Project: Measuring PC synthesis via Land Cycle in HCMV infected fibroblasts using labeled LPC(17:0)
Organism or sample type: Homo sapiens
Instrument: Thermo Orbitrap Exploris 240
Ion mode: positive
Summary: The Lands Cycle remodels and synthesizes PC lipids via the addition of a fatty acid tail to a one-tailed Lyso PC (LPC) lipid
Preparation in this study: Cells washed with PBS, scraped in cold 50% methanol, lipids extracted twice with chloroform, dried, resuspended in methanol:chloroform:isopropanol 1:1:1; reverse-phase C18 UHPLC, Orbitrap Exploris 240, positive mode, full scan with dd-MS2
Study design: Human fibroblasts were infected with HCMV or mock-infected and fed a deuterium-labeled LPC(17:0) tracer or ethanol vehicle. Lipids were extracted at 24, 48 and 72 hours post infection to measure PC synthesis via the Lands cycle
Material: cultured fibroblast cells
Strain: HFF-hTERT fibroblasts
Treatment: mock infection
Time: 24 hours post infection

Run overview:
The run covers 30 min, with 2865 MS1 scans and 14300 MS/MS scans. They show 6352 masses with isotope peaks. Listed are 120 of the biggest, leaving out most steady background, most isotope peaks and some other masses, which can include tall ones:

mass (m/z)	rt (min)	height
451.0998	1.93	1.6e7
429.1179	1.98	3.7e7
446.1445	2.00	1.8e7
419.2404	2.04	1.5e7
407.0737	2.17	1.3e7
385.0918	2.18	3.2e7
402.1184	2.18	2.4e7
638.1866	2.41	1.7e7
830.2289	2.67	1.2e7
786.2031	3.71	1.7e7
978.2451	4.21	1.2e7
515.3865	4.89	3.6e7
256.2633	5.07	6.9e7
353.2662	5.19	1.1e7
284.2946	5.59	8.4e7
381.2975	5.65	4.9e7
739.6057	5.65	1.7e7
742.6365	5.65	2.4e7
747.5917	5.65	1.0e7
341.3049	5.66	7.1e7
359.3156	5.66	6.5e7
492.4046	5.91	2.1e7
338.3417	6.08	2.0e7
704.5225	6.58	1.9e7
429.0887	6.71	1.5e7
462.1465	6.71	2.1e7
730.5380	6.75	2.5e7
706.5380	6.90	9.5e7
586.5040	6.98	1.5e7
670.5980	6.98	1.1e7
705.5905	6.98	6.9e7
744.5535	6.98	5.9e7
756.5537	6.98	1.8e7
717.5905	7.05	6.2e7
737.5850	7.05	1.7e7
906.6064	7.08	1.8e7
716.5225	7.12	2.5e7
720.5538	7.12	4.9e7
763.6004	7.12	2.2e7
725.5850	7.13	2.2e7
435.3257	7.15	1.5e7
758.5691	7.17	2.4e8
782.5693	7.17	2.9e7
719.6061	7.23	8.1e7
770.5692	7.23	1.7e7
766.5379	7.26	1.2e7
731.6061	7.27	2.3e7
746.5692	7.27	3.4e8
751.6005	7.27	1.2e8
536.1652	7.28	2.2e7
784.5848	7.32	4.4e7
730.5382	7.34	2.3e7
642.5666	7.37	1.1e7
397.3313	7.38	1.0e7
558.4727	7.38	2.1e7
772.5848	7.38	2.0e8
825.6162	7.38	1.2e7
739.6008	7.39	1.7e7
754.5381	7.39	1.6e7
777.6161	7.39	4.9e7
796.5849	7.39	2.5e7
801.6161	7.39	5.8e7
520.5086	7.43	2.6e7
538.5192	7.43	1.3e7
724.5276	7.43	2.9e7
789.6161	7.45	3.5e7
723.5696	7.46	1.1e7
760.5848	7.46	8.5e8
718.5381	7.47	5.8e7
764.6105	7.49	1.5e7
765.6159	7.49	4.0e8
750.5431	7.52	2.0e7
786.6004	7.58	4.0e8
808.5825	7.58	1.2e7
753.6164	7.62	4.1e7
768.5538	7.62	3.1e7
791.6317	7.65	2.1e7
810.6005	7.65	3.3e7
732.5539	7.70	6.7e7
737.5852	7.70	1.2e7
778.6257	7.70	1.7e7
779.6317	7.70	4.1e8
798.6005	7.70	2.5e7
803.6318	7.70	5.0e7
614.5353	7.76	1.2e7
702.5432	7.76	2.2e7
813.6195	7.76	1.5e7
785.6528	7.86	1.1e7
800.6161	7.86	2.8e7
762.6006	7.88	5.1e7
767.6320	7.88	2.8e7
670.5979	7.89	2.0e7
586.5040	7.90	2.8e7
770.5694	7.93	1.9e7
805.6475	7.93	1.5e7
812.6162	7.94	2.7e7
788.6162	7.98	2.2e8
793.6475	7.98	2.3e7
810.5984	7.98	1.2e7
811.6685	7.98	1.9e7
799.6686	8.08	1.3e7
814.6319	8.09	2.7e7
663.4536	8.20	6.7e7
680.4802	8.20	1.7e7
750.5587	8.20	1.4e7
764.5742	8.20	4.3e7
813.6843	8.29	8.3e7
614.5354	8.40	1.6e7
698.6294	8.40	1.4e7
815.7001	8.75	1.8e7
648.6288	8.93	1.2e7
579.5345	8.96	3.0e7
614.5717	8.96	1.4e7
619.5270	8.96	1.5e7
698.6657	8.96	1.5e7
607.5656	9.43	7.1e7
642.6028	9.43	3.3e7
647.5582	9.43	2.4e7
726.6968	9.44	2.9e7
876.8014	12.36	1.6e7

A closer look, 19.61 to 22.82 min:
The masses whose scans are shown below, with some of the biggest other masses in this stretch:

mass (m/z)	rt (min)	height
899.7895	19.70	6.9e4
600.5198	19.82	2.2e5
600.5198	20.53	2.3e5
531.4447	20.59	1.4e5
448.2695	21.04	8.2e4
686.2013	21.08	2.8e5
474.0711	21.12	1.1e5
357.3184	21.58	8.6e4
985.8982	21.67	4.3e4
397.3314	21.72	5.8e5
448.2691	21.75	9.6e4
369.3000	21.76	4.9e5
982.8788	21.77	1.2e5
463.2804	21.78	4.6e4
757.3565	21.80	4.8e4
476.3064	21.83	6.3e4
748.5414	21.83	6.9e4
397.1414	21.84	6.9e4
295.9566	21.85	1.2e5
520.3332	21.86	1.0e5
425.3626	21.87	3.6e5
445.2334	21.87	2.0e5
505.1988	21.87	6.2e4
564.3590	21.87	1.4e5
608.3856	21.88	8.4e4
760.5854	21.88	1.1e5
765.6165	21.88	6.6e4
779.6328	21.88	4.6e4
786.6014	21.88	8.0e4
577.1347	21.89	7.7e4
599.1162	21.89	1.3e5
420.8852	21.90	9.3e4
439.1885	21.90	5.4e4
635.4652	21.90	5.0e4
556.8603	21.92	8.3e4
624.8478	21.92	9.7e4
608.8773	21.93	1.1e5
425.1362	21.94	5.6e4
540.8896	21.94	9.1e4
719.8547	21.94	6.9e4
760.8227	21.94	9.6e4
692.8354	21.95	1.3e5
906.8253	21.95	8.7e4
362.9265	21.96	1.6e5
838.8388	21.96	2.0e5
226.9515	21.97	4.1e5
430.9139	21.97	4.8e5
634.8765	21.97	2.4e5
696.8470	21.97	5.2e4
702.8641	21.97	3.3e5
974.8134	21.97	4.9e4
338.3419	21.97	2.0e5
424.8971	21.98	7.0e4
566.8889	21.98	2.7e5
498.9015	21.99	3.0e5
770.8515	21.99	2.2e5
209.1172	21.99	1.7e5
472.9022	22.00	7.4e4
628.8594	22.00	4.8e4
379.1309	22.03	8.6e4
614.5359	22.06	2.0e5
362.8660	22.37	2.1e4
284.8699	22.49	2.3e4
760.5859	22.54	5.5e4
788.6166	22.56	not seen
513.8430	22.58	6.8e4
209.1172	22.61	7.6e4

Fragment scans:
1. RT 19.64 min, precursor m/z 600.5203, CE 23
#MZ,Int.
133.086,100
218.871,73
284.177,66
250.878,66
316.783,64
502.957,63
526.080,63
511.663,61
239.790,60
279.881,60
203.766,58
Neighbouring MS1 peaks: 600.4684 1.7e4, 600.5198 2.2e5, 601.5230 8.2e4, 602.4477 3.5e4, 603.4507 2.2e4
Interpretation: Likely inorganic or metal-containing ion. (p = 0.65)

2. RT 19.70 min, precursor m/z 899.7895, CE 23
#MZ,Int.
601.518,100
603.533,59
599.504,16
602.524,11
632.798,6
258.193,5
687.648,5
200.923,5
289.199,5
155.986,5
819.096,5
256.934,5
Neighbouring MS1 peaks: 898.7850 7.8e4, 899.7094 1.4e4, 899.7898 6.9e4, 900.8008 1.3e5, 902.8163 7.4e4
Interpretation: Tentative composition C57H104NO6+.

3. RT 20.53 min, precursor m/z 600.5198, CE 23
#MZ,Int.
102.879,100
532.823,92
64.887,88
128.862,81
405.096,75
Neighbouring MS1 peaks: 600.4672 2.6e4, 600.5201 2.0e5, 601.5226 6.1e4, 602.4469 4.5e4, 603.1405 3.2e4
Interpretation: Likely inorganic or metal-containing ion. (p = 0.65)

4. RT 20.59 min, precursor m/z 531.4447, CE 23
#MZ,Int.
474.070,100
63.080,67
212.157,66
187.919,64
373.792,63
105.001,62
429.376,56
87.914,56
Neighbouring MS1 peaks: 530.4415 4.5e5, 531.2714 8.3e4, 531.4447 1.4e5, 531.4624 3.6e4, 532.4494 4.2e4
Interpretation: Tentative composition C30H60NO6+. What was isolated is the M+1 isotope of that ion.

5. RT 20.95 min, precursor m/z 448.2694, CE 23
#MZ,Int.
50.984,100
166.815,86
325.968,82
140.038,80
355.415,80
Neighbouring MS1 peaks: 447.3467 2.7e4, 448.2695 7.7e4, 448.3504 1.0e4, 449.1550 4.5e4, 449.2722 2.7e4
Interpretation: Tentative composition C25H38NO6+. Some main peaks are unassigned, so the spectrum may be mixed.

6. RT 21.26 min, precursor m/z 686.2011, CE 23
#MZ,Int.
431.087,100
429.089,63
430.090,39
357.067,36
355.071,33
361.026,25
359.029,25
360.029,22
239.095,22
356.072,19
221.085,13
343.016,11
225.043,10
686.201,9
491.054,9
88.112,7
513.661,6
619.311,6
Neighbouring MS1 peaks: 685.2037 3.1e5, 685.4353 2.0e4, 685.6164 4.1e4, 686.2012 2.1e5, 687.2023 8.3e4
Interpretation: Formula: undetermined. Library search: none.

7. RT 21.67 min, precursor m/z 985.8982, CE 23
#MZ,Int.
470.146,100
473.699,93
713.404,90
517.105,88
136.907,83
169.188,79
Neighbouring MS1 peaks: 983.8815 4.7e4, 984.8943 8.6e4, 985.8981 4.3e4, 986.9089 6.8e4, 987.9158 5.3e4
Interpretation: Tentative composition C63H118NO6+. What was isolated is the M+1 isotope of that ion.

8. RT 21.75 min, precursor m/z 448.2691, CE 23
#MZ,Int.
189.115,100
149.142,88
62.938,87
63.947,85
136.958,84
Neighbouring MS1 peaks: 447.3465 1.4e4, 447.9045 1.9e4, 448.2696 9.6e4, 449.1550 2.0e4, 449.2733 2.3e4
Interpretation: Tentative composition C25H38NO6+. Some main peaks are unassigned, so the spectrum may be mixed.

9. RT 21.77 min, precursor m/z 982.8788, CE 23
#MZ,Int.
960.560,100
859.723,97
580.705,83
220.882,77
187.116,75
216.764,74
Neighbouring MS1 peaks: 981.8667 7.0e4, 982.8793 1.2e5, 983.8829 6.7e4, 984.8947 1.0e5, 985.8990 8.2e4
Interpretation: Tentative composition C63H116NO6+. This scan alone may not settle the call. Some main peaks are unassigned, so the spectrum may be mixed.

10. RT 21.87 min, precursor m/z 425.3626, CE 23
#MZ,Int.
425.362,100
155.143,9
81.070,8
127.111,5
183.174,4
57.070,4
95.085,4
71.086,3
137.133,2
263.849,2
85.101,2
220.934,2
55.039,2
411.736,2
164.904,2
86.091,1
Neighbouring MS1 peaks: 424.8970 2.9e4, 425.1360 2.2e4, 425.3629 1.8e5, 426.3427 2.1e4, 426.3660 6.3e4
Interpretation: Composition C26H49O4+; not identified further. May be an in-source fragment. (p = 1.00).
Peak assignments:
m/z 57.070 C4H9+
m/z 71.086 C5H11+
m/z 81.070 C6H9+
m/z 85.101 C6H13+
m/z 95.085 C7H11+
m/z 127.111 C8H15O+
m/z 137.133 C10H17+
m/z 155.143 C10H19O+
m/z 183.174 C12H23O+
m/z 425.362 C26H49O4+ (precursor)

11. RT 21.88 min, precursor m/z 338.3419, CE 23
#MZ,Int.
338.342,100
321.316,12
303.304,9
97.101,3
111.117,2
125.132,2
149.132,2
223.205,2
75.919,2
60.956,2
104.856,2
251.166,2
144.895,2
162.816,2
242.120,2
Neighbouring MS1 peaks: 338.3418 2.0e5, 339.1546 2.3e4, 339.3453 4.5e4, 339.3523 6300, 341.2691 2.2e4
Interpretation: Composition C22H44NO+; not identified further. (p = 0.94).
Peak assignments:
m/z 97.101 C7H13+
m/z 111.117 C8H15+
m/z 125.132 C9H17+
m/z 149.132 C11H17+
m/z 223.205 C15H27O+
m/z 303.304 C22H39+ (loss of H2O + NH3)
m/z 321.316 C22H41O+ (loss of NH3)
m/z 338.342 C22H44NO+ (precursor)

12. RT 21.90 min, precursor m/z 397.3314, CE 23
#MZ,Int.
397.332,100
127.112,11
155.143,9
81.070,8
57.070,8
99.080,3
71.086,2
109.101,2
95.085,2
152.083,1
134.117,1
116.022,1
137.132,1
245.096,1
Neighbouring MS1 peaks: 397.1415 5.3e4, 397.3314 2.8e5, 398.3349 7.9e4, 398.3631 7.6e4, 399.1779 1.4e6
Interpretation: Composition C24H45O4+; not identified further. (p = 0.99). Class: Fatty Acyls. May be an in-source fragment.
Peak assignments:
m/z 57.070 C4H9+
m/z 71.086 C5H11+
m/z 81.070 C6H9+
m/z 95.085 C7H11+
m/z 99.080 C6H11O+
m/z 109.101 C8H13+
m/z 127.112 C8H15O+
m/z 137.132 C10H17+
m/z 152.083 C9H12O2+•
m/z 155.143 C10H19O+
m/z 397.332 C24H45O4+ (precursor)

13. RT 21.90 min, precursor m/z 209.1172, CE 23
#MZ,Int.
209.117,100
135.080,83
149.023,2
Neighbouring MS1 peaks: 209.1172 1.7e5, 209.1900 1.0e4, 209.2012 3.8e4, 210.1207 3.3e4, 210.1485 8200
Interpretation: Composition C12H17O3+; not identified further. (p = 0.98).
Peak assignments:
m/z 135.080 C9H11O+ (loss of C3H6O2)
m/z 209.117 C12H17O3+ (precursor)

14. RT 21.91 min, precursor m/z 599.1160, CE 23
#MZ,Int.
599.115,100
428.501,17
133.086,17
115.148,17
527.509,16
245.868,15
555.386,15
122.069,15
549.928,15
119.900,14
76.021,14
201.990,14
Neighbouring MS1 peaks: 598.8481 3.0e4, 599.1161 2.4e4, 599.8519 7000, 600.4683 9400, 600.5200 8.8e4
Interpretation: Tentative composition C30H24NaO12+. The spectrum may be mixed.

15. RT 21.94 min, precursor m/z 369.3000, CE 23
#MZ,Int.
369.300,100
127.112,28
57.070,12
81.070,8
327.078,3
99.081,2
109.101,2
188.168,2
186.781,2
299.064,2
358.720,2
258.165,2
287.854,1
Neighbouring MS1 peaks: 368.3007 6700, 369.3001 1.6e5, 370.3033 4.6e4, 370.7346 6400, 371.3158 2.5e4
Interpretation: Composition C22H41O4+; not identified further. (p = 1.00). Class: Fatty Acyls. May be an in-source fragment.
Peak assignments:
m/z 57.070 C4H9+
m/z 81.070 C6H9+
m/z 99.081 C6H11O+
m/z 109.101 C8H13+
m/z 127.112 C8H15O+
m/z 369.300 C22H41O4+ (precursor)

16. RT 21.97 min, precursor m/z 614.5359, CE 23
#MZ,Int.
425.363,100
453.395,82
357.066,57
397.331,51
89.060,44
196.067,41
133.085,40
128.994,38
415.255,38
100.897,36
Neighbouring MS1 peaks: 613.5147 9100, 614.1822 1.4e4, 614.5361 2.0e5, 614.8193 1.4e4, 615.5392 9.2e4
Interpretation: Likely formula C36H68O6 ([M+NH4]+, ion C36H72NO6+). (p = 0.94). Class: Glycerolipids.
Peak assignments:
m/z 397.331 C24H45O4+
m/z 425.363 C26H49O4+
m/z 453.395 C28H53O4+

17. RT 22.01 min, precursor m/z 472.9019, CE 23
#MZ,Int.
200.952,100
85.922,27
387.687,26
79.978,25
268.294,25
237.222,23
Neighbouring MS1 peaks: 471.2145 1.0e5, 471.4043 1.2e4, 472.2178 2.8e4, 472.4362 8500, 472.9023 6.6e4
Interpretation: Likely inorganic or metal-containing ion. (p = 0.65)

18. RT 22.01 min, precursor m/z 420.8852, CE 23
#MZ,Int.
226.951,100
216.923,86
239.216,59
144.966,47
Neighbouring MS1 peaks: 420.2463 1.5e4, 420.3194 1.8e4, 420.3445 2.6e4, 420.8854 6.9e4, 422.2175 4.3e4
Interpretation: Likely inorganic or metal-containing ion. (p = 0.65) The spectrum may be mixed.

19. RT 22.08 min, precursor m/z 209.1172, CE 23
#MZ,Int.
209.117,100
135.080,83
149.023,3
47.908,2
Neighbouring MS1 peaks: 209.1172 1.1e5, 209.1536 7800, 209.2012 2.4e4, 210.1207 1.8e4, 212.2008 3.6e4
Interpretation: Composition C12H17O3+; not identified further. (p = 0.98).
Peak assignments:
m/z 135.080 C9H11O+ (loss of C3H6O2)
m/z 209.117 C12H17O3+ (precursor)

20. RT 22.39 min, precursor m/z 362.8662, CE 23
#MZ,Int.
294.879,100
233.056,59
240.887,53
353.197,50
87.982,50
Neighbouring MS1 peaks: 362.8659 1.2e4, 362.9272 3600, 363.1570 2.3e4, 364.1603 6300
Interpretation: Likely inorganic or metal-containing ion. (p = 0.65) The spectrum may be mixed.

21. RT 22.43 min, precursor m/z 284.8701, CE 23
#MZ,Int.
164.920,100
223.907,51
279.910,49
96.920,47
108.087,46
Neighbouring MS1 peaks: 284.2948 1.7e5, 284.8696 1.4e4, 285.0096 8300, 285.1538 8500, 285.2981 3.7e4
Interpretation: Likely inorganic or metal-containing ion. (p = 0.65) The spectrum may be mixed.

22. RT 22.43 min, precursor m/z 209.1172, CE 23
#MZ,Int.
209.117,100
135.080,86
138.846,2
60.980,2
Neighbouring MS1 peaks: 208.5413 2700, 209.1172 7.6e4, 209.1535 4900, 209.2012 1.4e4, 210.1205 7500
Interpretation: Composition C12H17O3+; not identified further. (p = 0.98).
Peak assignments:
m/z 135.080 C9H11O+ (loss of C3H6O2)
m/z 209.117 C12H17O3+ (precursor)

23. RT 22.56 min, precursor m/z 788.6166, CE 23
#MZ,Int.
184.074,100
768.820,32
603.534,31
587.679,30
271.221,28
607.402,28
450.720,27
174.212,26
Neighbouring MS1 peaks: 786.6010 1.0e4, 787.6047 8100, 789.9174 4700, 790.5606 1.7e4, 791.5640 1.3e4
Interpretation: PC 36:1, C44H86NO8P, [M+H]+; phosphatidylcholine by its class-specific fragments.
Peak assignments:
m/z 184.074 C5H15NO4P+
m/z 603.534 C39H71O4+

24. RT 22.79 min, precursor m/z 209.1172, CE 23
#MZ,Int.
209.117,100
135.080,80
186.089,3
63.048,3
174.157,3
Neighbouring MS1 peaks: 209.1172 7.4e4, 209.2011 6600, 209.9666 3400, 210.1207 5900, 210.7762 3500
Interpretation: Composition C12H17O3+; not identified further. (p = 0.98).
Peak assignments:
m/z 135.080 C9H11O+ (loss of C3H6O2)
m/z 209.117 C12H17O3+ (precursor)

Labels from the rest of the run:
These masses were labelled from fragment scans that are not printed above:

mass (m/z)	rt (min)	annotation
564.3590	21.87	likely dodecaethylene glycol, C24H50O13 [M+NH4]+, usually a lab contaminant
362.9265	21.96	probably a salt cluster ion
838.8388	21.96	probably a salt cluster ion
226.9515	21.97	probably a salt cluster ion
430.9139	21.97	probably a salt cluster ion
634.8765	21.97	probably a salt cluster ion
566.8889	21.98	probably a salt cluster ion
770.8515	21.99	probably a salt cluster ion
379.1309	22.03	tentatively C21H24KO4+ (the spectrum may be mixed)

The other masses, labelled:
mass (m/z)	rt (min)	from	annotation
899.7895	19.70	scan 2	perhaps an isotope peak of C57H104NO6+
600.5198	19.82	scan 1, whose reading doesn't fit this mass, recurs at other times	not assigned (perhaps background, or a peak's tail)
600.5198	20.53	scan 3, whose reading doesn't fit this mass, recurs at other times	not assigned (perhaps background, or a peak's tail)
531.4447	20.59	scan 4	perhaps an isotope peak of C30H60NO6+
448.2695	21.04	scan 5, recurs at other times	tentatively C25H38NO6+ (the spectrum may be mixed) (perhaps background, or a peak's tail)
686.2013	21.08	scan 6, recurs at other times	not assigned (perhaps background, or a peak's tail)
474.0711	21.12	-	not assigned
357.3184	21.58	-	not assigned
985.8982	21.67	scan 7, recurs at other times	perhaps an isotope peak of C63H118NO6+ (perhaps background, or a peak's tail)
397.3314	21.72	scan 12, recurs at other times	C24H45O4+ (perhaps background, or a peak's tail)
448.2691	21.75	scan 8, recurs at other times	tentatively C25H38NO6+ (the spectrum may be mixed) (perhaps background, or a peak's tail)
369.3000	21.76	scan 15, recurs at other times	C22H41O4+ (perhaps background, or a peak's tail)
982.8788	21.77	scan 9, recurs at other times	tentatively C63H116NO6+ (the spectrum may be mixed) (perhaps background, or a peak's tail)
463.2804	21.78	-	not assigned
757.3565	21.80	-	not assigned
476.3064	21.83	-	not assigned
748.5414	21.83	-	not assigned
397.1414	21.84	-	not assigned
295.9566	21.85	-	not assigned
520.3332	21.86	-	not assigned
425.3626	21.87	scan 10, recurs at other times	C26H49O4+ (perhaps background, or a peak's tail)
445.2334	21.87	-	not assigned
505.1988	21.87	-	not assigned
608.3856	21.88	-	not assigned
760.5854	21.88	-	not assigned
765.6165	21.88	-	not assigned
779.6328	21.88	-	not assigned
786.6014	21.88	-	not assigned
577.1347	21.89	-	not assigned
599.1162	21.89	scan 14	tentatively C30H24NaO12+ (the spectrum may be mixed)
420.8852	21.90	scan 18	probably an inorganic or metal-containing ion
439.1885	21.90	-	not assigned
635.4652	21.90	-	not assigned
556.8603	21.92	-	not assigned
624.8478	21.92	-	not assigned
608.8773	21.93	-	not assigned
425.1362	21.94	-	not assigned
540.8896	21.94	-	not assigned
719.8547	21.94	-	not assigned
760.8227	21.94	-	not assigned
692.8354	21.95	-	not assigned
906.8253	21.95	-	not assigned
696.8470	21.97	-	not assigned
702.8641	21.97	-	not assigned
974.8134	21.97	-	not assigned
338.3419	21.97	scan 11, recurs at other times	C22H44NO+ (perhaps background, or a peak's tail)
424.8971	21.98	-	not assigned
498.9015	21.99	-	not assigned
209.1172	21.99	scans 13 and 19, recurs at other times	C12H17O3+ (perhaps background, or a peak's tail)
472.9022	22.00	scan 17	probably an inorganic or metal-containing ion
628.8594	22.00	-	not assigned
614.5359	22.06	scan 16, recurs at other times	probably C36H68O6 [M+NH4]+ (perhaps background, or a peak's tail)
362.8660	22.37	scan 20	probably an inorganic or metal-containing ion
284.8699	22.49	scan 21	probably an inorganic or metal-containing ion
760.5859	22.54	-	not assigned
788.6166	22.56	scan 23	PC 36:1, C44H86NO8P [M+H]+ (not in the survey scan, so doubtful)
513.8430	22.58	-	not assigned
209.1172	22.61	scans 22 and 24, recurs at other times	C12H17O3+ (perhaps background, or a peak's tail)